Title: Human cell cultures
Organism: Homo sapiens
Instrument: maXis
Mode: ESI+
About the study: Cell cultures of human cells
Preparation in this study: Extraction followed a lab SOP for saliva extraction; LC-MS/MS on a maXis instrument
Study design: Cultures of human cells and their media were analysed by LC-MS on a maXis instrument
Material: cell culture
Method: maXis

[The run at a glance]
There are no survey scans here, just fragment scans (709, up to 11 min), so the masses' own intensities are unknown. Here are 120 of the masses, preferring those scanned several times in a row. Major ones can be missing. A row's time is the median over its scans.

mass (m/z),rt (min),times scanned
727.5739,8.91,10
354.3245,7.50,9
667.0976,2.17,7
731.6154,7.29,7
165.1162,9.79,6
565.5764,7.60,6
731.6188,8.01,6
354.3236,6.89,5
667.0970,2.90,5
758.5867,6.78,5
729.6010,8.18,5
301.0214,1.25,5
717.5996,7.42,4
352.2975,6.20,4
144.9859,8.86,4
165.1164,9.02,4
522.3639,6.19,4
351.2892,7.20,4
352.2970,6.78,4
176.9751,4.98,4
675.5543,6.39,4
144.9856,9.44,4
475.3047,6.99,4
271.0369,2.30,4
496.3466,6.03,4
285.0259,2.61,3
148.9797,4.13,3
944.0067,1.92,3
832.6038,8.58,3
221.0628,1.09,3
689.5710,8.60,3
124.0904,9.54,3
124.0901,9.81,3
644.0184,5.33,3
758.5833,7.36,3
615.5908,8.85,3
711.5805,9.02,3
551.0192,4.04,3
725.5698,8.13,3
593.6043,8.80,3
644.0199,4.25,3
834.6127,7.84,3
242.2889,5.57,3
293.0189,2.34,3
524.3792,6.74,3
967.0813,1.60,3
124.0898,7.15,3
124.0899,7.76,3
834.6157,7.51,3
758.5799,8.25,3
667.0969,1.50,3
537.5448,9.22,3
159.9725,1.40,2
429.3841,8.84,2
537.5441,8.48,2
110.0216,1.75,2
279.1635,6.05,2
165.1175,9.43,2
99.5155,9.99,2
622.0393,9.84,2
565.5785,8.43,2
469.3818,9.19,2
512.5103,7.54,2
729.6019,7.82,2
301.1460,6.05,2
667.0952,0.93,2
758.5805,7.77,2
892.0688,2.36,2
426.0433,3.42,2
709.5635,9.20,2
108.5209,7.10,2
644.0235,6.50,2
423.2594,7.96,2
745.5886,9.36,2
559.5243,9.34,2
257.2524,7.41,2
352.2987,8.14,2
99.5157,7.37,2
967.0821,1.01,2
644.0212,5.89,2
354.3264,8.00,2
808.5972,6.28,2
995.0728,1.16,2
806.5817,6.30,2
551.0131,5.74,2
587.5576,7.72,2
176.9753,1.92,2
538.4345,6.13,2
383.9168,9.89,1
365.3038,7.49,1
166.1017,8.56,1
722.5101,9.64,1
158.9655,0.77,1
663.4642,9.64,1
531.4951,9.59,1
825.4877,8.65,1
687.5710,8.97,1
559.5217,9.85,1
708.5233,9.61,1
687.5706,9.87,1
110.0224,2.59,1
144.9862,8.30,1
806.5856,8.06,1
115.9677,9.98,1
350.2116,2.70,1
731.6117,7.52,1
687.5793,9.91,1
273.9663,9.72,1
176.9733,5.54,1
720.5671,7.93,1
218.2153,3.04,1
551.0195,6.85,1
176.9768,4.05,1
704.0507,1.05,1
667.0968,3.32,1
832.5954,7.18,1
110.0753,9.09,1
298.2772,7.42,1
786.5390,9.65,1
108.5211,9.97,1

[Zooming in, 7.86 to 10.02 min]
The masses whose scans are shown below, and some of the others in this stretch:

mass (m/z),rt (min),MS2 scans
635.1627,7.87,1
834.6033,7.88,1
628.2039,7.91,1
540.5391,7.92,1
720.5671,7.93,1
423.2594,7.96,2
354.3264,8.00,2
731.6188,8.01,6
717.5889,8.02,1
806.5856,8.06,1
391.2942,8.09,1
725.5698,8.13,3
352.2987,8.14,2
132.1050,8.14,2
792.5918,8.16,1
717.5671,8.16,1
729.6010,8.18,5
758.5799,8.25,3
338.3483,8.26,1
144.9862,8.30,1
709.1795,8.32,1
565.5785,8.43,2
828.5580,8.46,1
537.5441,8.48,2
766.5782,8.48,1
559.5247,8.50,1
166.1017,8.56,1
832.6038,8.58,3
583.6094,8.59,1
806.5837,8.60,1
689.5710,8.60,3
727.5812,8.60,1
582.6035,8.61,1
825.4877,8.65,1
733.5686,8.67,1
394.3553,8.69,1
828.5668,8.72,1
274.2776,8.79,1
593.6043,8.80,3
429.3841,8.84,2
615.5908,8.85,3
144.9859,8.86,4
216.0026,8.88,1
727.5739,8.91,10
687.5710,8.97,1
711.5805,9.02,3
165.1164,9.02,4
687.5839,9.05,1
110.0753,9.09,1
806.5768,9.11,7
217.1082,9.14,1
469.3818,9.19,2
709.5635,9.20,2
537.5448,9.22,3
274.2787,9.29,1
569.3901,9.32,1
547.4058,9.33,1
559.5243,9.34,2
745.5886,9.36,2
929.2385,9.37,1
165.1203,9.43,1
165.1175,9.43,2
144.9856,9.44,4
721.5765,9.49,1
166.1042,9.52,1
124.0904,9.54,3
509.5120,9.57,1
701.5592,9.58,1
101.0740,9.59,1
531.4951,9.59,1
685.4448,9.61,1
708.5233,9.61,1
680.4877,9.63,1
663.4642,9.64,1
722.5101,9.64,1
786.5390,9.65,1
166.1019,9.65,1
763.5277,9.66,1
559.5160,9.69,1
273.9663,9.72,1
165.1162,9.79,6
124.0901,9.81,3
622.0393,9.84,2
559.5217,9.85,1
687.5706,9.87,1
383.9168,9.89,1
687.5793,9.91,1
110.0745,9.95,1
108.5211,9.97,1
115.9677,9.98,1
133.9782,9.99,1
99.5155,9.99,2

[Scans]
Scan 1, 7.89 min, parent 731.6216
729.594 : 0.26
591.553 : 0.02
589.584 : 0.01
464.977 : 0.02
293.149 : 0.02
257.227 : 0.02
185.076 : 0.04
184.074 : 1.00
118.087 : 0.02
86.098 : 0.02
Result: Ion formula C41H84N2O6P+; adduct and structure open. Class: Sphingolipids.
Annotated peaks: m/z 184.074 C5H15NO4P+

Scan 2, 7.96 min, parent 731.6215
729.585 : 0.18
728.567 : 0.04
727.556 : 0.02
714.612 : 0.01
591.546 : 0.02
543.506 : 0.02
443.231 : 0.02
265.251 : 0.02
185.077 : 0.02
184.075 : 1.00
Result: Ion formula C41H84N2O6P+; adduct and structure open. Class: Sphingolipids.

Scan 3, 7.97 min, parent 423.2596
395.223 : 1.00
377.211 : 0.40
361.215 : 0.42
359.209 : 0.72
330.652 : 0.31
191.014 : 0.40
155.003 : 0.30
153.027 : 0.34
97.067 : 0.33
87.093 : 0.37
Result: Unknown.

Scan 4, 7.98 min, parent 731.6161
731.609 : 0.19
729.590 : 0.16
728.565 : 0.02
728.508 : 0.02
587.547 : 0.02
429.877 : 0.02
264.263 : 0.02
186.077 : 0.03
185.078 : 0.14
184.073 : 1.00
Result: Ion formula C41H84N2O6P+; adduct and structure open. Class: Sphingolipids.
Annotated peaks: m/z 731.609 C41H84N2O6P+ precursor | m/z 184.073 C5H15NO4P+

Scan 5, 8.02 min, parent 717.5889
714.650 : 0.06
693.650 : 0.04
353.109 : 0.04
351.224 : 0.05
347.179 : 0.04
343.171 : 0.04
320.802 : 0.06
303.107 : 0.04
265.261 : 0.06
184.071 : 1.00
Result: Tentative composition C40H82N2O6P+.

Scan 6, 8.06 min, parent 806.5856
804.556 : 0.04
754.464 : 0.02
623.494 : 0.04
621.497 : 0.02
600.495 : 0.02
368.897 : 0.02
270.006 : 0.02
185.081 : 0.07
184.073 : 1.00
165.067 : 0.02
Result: Likely formula C46H80NO8P ([M+H]+, ion C46H81NO8P+). Class: Glycerophospholipids.
Annotated peaks: m/z 185.081 C9H13O4+ | m/z 184.073 C5H15NO4P+

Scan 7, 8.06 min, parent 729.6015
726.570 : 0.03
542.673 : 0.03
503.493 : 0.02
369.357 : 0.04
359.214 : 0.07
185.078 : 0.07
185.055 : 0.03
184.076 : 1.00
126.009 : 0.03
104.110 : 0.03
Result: Lipid SM 36:2;O2 (C41H81N2O6P, [M+H]+); chains and positions are not fixed.

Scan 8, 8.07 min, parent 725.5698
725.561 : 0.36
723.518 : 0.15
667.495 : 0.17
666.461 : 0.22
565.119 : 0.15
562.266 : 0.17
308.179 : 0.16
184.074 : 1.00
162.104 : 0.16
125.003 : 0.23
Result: Probably SM 36:4;O2, C41H77N2O6P, as [M+H]+. This scan alone may not settle the call.
Annotated peaks: m/z 725.561 C41H78N2O6P+ precursor | m/z 184.074 C5H15NO4P+

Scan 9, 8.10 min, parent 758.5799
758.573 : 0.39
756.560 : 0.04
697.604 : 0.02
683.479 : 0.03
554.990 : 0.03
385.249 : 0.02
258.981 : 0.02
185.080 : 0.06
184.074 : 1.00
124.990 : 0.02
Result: Lipid PC 34:2 (C42H80NO8P, [M+H]+); chains and positions are not fixed.
Annotated peaks: m/z 758.573 C42H81NO8P+ precursor | m/z 184.074 C5H15NO4P+

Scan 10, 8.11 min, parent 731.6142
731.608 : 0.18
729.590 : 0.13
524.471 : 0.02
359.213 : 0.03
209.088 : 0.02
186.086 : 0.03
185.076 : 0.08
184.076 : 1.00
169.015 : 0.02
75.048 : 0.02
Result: SM 36:1;O2, C41H83N2O6P, [M+H]+; sphingomyelin by its class-specific fragments. Sum composition; the individual chains are not resolved.

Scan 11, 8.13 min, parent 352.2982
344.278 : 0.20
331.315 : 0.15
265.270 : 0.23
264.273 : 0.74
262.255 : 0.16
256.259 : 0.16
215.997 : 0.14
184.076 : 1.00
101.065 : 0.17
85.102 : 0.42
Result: No annotation.

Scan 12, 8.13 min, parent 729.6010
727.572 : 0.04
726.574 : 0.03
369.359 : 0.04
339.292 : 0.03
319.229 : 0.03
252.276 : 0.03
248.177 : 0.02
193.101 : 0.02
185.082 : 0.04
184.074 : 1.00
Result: Probably SM 36:2;O2, C41H81N2O6P, as [M+H]+.
Annotated peaks: m/z 184.074 C5H15NO4P+

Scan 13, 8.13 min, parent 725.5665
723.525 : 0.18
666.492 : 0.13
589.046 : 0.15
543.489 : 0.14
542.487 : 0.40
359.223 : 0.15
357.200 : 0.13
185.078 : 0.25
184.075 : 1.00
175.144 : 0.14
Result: Probably SM 36:4;O2, C41H77N2O6P, as [M+H]+.
Annotated peaks: m/z 666.492 C38H69NO6P+ (C3H9N lost) | m/z 175.144 C8H19N2O2+

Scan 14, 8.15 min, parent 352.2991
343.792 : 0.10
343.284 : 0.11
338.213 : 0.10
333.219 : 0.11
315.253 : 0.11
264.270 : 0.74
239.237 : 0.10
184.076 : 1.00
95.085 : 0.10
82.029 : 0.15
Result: Candidate ion formulas, none certain: C20H38N3O2+, score 0.24.

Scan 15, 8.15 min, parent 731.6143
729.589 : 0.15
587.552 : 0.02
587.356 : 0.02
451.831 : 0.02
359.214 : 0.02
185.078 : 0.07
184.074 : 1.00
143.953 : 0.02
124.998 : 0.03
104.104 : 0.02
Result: Lipid: SM 36:1;O2 (C41H83N2O6P, [M+H]+). Only the total of carbons and double bonds is known.
Annotated peaks: m/z 184.074 C5H15NO4P+

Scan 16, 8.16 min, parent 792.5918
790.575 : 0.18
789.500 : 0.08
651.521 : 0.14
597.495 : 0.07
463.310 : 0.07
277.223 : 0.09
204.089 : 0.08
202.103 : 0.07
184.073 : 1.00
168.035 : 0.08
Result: Level 3: PC O-38:6 | C46H82NO7P | [M+H]+. Only the total of carbons and double bonds is known.
Annotated peaks: m/z 597.495 C39H65O4+ (C7H18NO3P lost) | m/z 184.073 C5H15NO4P+

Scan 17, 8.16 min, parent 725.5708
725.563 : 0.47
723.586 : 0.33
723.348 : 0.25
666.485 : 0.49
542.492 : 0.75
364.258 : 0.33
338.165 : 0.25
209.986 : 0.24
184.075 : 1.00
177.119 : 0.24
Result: Probably SM 36:4;O2, C41H77N2O6P, as [M+H]+. This scan alone may not settle the call.
Annotated peaks: m/z 725.563 C41H78N2O6P+ precursor | m/z 666.485 C38H69NO6P+ (C3H9N lost)

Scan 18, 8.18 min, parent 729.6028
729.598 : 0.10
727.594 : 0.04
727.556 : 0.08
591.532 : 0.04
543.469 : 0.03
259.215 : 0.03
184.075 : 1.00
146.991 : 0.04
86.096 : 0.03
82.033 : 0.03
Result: Probably SM 36:2;O2, C41H81N2O6P, as [M+H]+.

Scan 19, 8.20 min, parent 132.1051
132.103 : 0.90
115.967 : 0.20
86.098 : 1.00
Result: Likely formula C6H13NO2 ([M+H]+, ion C6H14NO2+).
Annotated peaks: m/z 132.103 C6H14NO2+ precursor | m/z 86.098 C5H12N+ (CH2O2 lost)
Chance of each structure for C6H13NO2 [M+H]+: Isoleucine, CCC(C)C(N)C(=O)O 13% | Leucine, CC(C)CC(N)C(=O)O 5% | something else 82%

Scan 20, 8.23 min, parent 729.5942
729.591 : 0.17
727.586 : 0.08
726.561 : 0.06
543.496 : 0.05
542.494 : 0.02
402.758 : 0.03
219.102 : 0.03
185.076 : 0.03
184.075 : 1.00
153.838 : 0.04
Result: sphingomyelin; SM 36:2;O2; C41H81N2O6P; [M+H]+. Sum composition; the individual chains are not resolved.

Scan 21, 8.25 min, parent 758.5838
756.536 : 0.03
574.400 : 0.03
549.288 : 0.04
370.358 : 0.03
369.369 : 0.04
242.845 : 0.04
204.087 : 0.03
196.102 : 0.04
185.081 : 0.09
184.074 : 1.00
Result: Probably PC 34:2, C42H80NO8P, as [M+H]+. This scan alone may not settle the call.
Annotated peaks: m/z 185.081 C9H13O4+ | m/z 184.074 C5H15NO4P+

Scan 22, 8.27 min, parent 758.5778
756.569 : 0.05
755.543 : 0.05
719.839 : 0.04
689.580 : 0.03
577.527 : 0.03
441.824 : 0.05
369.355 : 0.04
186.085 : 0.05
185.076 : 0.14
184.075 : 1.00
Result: Lipid: PC 34:2 (C42H80NO8P, [M+H]+).
Annotated peaks: m/z 369.355 C27H45+

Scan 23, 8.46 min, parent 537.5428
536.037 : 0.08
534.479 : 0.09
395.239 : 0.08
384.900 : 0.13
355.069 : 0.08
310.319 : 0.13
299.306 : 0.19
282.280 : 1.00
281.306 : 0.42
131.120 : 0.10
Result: [M+H]+ of C34H68N2O2; a weak lead is N-[2-(hexadecanoylamino)ethyl]hexadecanamide, CCCCCCCCCCCCCCCC(=O)NCCNC(=O)CCCCCCCCCCCCCCC or something close to it. Class: Fatty Acyls. This scan alone may not settle the call.
Annotated peaks: m/z 299.306 C18H39N2O+ | m/z 282.280 C18H36NO+ | m/z 131.120 C6H15N2O+

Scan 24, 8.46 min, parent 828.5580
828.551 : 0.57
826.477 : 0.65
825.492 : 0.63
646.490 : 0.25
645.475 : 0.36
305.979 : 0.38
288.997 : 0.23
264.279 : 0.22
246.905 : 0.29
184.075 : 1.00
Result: Tentative composition C48H79NO8P+.

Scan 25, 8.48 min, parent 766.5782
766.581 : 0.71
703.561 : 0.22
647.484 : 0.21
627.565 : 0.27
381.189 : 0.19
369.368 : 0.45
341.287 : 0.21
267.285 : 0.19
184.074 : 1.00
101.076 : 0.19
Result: Level 3: PC O-36:5 | C44H80NO7P | [M+H]+.
Annotated peaks: m/z 766.581 C44H81NO7P+ precursor | m/z 341.287 C24H37O+ | m/z 184.074 C5H15NO4P+

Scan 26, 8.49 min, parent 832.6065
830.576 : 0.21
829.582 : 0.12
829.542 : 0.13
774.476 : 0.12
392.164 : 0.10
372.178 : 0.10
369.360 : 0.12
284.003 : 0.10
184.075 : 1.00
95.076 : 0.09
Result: Tentatively the lipid PS 39:1 (C45H86NO10P, [M+H]+). This scan alone may not settle the call.

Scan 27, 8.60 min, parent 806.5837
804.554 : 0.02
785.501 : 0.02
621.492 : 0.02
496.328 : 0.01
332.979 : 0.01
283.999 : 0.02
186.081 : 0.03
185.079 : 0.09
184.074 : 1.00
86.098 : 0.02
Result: Likely formula C46H80NO8P ([M+H]+, ion C46H81NO8P+).
Annotated peaks: m/z 184.074 C5H15NO4P+

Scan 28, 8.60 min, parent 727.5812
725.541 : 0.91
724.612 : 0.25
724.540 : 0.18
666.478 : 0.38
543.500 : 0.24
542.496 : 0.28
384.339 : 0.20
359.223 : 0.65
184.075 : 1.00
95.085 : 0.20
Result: Tentatively the lipid SM 36:3;O2 (C41H79N2O6P, [M+H]+).

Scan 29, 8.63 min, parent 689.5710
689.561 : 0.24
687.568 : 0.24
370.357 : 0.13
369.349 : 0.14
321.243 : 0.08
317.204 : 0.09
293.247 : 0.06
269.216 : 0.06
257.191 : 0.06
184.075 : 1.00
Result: Candidate ion formulas, none certain: C38H77N2O8+, score 0.10.

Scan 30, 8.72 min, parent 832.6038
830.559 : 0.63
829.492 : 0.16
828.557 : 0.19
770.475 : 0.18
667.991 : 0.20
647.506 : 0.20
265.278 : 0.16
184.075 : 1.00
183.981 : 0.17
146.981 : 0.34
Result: Tentative composition C45H87NO10P+. This scan alone may not settle the call.

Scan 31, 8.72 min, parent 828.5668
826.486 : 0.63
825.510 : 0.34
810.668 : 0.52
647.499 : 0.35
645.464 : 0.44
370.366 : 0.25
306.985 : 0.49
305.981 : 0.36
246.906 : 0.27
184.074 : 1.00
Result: Tentative composition C46H80NNaO8P+. This ion alone may not settle the call.
Annotated peaks: m/z 370.366 C23H48NO2+

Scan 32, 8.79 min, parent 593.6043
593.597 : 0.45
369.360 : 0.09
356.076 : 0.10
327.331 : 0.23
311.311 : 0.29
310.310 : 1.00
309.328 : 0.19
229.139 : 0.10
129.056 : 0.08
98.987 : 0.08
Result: Tentative composition C38H77N2O2+. This scan alone may not settle the call.
Annotated peaks: m/z 593.597 C38H77N2O2+ precursor | m/z 310.310 C20H40NO+ | m/z 309.328 C20H41N2+
Chance of each structure for C38H76N2O2 [M+H]+: CCCCCCCCCCCCCCCCCC(=O)NCCNC(=O)CCCCCCCCCCCCCCCCC 24% | CC(C)CCCCCCCCCCCCCCC(=O)NCCNC(=O)CCCCCCCCCCCCCCC(C)C 9% | something else 67%

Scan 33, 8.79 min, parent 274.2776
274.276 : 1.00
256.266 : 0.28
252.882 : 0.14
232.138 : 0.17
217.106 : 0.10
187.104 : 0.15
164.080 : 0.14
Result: Tentative composition C16H36NO2+.

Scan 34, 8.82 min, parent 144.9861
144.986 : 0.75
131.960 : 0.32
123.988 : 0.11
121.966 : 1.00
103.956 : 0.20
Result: Reads as inorganic or metal-containing ion. This scan alone may not settle the call.

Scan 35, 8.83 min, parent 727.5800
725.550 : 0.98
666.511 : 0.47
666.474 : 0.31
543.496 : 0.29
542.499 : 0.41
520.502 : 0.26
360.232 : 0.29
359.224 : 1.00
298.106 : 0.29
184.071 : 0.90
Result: Tentative composition C41H80N2O6P+.

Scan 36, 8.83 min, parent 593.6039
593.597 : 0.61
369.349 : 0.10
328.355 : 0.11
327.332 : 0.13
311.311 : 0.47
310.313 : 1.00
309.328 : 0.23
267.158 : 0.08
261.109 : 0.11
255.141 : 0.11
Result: Likely formula C38H76N2O2 ([M+H]+, ion C38H77N2O2+).
Annotated peaks: m/z 593.597 C38H77N2O2+ precursor | m/z 369.349 C22H45N2O2+ | m/z 310.313 C20H40NO+ | m/z 309.328 C20H41N2+
Chance of each structure for C38H76N2O2 [M+H]+: CCCCCCCCCCCCCCCCCC(=O)NCCNC(=O)CCCCCCCCCCCCCCCCC 38% | CC(C)CCCCCCCCCCCCCCC(=O)NCCNC(=O)CCCCCCCCCCCCCCC(C)C 14% | something else 48%

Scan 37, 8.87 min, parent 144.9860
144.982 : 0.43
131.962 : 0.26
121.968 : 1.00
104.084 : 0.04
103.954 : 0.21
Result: Reads as inorganic or metal-containing ion. This scan alone may not settle the call.

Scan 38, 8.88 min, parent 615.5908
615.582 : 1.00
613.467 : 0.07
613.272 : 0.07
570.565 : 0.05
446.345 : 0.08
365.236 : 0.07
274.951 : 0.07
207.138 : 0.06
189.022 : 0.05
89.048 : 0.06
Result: Appears at about the same time as scan 36, and together they fit one molecule, C38H76N2O2, as [M+H]+ there and [M+Na]+ here. The ion is then C38H76N2NaO2+.

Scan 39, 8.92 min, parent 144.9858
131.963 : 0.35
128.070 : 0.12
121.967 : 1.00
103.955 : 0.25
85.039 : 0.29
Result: Tentative composition C5H2N2NaS+. This scan alone may not settle the call. Some main peaks are unassigned, so the spectrum may be mixed.

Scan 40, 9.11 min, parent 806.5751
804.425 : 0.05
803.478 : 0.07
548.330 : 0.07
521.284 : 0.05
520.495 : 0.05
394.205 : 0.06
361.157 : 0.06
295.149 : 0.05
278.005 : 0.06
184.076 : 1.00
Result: Probably PC 38:6, C46H80NO8P, as [M+H]+.
Annotated peaks: m/z 520.495 C37H62N+ | m/z 278.005 C8H9NO8P+

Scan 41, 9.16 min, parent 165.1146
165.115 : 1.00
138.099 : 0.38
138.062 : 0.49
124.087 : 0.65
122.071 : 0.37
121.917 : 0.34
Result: Ion formula C8H13N4+; adduct and structure open.

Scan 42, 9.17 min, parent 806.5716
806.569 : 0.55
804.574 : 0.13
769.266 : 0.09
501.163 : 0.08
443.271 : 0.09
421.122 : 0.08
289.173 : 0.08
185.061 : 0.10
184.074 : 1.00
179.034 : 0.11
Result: Likely formula C46H80NO8P ([M+H]+, ion C46H81NO8P+). Class: Glycerophospholipids.
Annotated peaks: m/z 806.569 C46H81NO8P+ precursor | m/z 185.061 C12H9O2+ | m/z 184.074 C5H15NO4P+ | m/z 179.034 C9H7O4+

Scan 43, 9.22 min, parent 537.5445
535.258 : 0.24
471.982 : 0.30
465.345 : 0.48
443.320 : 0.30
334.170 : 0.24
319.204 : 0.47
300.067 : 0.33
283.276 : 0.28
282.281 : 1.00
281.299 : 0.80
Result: Tentative composition C34H69N2O2+. This scan alone may not settle the call.

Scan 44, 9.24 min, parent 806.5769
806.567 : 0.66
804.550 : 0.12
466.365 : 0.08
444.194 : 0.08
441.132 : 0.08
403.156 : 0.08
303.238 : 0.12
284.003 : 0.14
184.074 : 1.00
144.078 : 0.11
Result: Lipid: PC 38:6 (C46H80NO8P, [M+H]+).
Annotated peaks: m/z 806.567 C46H81NO8P+ precursor | m/z 184.074 C5H15NO4P+

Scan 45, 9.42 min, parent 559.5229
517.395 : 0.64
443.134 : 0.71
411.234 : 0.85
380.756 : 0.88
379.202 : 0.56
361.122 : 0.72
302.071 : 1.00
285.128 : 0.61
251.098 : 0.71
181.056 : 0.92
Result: Tentative composition C34H68N2NaO2+. This ion alone may not settle the call.

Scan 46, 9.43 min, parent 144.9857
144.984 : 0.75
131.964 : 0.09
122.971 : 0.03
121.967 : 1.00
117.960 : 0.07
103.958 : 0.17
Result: Tentative composition C5H2N2NaS+. Some main peaks are unassigned, so the spectrum may be mixed.

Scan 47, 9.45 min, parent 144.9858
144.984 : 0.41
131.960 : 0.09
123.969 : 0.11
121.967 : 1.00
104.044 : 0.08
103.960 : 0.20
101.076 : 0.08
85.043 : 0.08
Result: Tentative composition C5H2N2NaS+. This scan alone may not settle the call. Some main peaks are unassigned, so the spectrum may be mixed.

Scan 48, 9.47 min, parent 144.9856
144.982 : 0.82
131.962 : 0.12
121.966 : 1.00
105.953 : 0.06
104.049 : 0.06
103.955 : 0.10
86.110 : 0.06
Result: Tentative composition C5H2N2NaS+. Some main peaks are unassigned, so the spectrum may be mixed.

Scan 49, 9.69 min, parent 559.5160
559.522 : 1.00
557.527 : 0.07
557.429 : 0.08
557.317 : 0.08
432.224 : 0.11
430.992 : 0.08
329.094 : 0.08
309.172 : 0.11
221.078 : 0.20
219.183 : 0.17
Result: Tentative composition C34H68N2NaO2+. This ion alone may not settle the call.

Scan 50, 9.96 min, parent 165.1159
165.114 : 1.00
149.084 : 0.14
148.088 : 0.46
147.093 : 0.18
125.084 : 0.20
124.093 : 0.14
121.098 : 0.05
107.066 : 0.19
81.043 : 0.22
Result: Tentative composition C8H13N4+. This scan alone may not settle the call.
Annotated peaks: m/z 165.114 C8H13N4+ precursor | m/z 149.084 C7H9N4+ (CH4 lost) | m/z 148.088 C8H10N3+ (NH3 lost) | m/z 125.084 C5H9N4+ (C3H4 lost)

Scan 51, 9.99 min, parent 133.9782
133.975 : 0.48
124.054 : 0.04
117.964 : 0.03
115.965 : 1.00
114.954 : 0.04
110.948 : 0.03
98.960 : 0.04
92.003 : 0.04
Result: Reads as inorganic or metal-containing ion. This scan alone may not settle the call.

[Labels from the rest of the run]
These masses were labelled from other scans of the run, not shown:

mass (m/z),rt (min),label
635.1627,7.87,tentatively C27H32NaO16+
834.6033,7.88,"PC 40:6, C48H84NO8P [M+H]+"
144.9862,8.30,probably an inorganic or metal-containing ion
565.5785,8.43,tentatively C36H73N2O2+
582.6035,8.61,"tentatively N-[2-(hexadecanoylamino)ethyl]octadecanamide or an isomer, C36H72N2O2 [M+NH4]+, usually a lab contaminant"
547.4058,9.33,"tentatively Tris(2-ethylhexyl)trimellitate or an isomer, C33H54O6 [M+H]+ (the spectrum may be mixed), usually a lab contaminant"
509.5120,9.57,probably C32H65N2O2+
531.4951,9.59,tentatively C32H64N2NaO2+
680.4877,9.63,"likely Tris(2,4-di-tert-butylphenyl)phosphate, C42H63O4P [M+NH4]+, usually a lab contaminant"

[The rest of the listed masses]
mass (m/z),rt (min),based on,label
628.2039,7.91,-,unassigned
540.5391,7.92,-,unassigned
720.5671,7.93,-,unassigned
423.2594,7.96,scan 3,unassigned
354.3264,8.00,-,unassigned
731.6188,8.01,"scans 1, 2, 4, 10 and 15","SM 36:1;O2, C41H83N2O6P [M+H]+"
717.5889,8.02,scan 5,tentatively C40H82N2O6P+
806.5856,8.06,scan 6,probably C46H80NO8P [M+H]+
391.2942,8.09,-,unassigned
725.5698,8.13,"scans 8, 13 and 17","likely SM 36:4;O2, C41H77N2O6P [M+H]+"
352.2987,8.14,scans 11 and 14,unassigned
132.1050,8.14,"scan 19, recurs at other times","probably C6H13NO2 [M+H]+ (perhaps background, or a peak's tail)"
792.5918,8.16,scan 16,"PC O-38:6, C46H82NO7P [M+H]+"
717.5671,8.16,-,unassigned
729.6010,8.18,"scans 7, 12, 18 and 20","SM 36:2;O2, C41H81N2O6P [M+H]+"
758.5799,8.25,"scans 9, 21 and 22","PC 34:2, C42H80NO8P [M+H]+"
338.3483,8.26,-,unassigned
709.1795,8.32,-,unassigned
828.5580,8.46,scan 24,tentatively C48H79NO8P+
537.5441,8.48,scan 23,"tentatively N-[2-(hexadecanoylamino)ethyl]hexadecanamide or an isomer, C34H68N2O2 [M+H]+, usually a lab contaminant"
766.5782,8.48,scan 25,"PC O-36:5, C44H80NO7P [M+H]+"
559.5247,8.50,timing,"probably [M+Na]+ of the molecule that gives 537.5441 (tentatively N-[2-(hexadecanoylamino)ethyl]hexadecanamide or an isomer), usually a lab contaminant"
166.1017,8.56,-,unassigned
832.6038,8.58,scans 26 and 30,"tentatively PS 39:1, C45H86NO10P [M+H]+"
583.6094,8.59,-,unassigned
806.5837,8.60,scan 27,probably C46H80NO8P [M+H]+
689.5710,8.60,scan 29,unassigned
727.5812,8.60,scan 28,"tentatively SM 36:3;O2, C41H79N2O6P [M+H]+"
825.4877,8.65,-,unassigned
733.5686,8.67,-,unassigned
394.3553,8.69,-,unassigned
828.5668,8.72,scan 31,tentatively C46H80NNaO8P+
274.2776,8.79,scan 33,tentatively C16H36NO2+
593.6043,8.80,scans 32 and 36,probably C38H76N2O2 [M+H]+
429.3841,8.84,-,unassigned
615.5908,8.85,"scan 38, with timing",probably [M+Na]+ of the molecule that gives 593.6043 (C38H76N2O2)
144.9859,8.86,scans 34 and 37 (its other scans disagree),probably an inorganic or metal-containing ion
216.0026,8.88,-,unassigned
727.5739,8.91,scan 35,tentatively C41H80N2O6P+
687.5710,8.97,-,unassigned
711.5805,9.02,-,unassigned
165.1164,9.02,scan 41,probably C8H13N4+
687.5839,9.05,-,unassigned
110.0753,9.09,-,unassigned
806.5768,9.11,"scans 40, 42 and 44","likely PC 38:6, C46H80NO8P [M+H]+"
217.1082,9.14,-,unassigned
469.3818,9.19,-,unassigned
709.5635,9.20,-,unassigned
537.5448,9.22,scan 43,tentatively C34H69N2O2+
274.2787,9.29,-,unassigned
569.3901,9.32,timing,"probably [M+Na]+ of the molecule that gives 547.4058 (tentatively Tris(2-ethylhexyl)trimellitate or an isomer), usually a lab contaminant"
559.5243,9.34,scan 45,tentatively C34H68N2NaO2+
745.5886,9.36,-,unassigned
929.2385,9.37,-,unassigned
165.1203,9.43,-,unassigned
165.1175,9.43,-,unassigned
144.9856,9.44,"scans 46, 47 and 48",tentatively C5H2N2NaS+ (the spectrum may be mixed)
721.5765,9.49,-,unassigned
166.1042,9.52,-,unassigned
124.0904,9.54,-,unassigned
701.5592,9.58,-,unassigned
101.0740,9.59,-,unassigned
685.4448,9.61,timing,"probably [M+Na]+ of the molecule that gives 680.4877 (likely Tris(2,4-di-tert-butylphenyl)phosphate), usually a lab contaminant"
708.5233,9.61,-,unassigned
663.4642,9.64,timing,"probably [M+H]+ of the molecule that gives 680.4877 (likely Tris(2,4-di-tert-butylphenyl)phosphate), usually a lab contaminant"
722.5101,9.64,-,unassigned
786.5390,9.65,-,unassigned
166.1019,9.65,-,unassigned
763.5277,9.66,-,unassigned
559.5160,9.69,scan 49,tentatively C34H68N2NaO2+
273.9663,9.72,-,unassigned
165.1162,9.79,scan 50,tentatively C8H13N4+
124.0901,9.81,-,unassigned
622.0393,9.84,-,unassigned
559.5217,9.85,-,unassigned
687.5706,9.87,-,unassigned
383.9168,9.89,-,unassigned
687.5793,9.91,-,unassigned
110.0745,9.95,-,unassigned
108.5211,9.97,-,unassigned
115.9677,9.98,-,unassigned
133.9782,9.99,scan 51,probably an inorganic or metal-containing ion
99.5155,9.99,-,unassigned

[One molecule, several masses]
- At 8.48 min, 2 masses probably come from one molecule, tentatively N-[2-(hexadecanoylamino)ethyl]hexadecanamide or an isomer (C34H68N2O2), usually a lab contaminant: 537.5441 [M+H]+ and 559.5247 [M+Na]+.
- At 8.80 min, 2 masses probably come from one molecule, C38H76N2O2: 593.6043 [M+H]+ and 615.5908 [M+Na]+.
- At 9.33 min, 2 masses probably come from one molecule, tentatively Tris(2-ethylhexyl)trimellitate or an isomer (C33H54O6), usually a lab contaminant: 547.4058 [M+H]+ and 569.3901 [M+Na]+.
- At 9.63 min, 3 masses probably come from one molecule, likely Tris(2,4-di-tert-butylphenyl)phosphate (C42H63O4P), usually a lab contaminant: 680.4877 [M+NH4]+, 663.4642 [M+H]+ and 685.4448 [M+Na]+.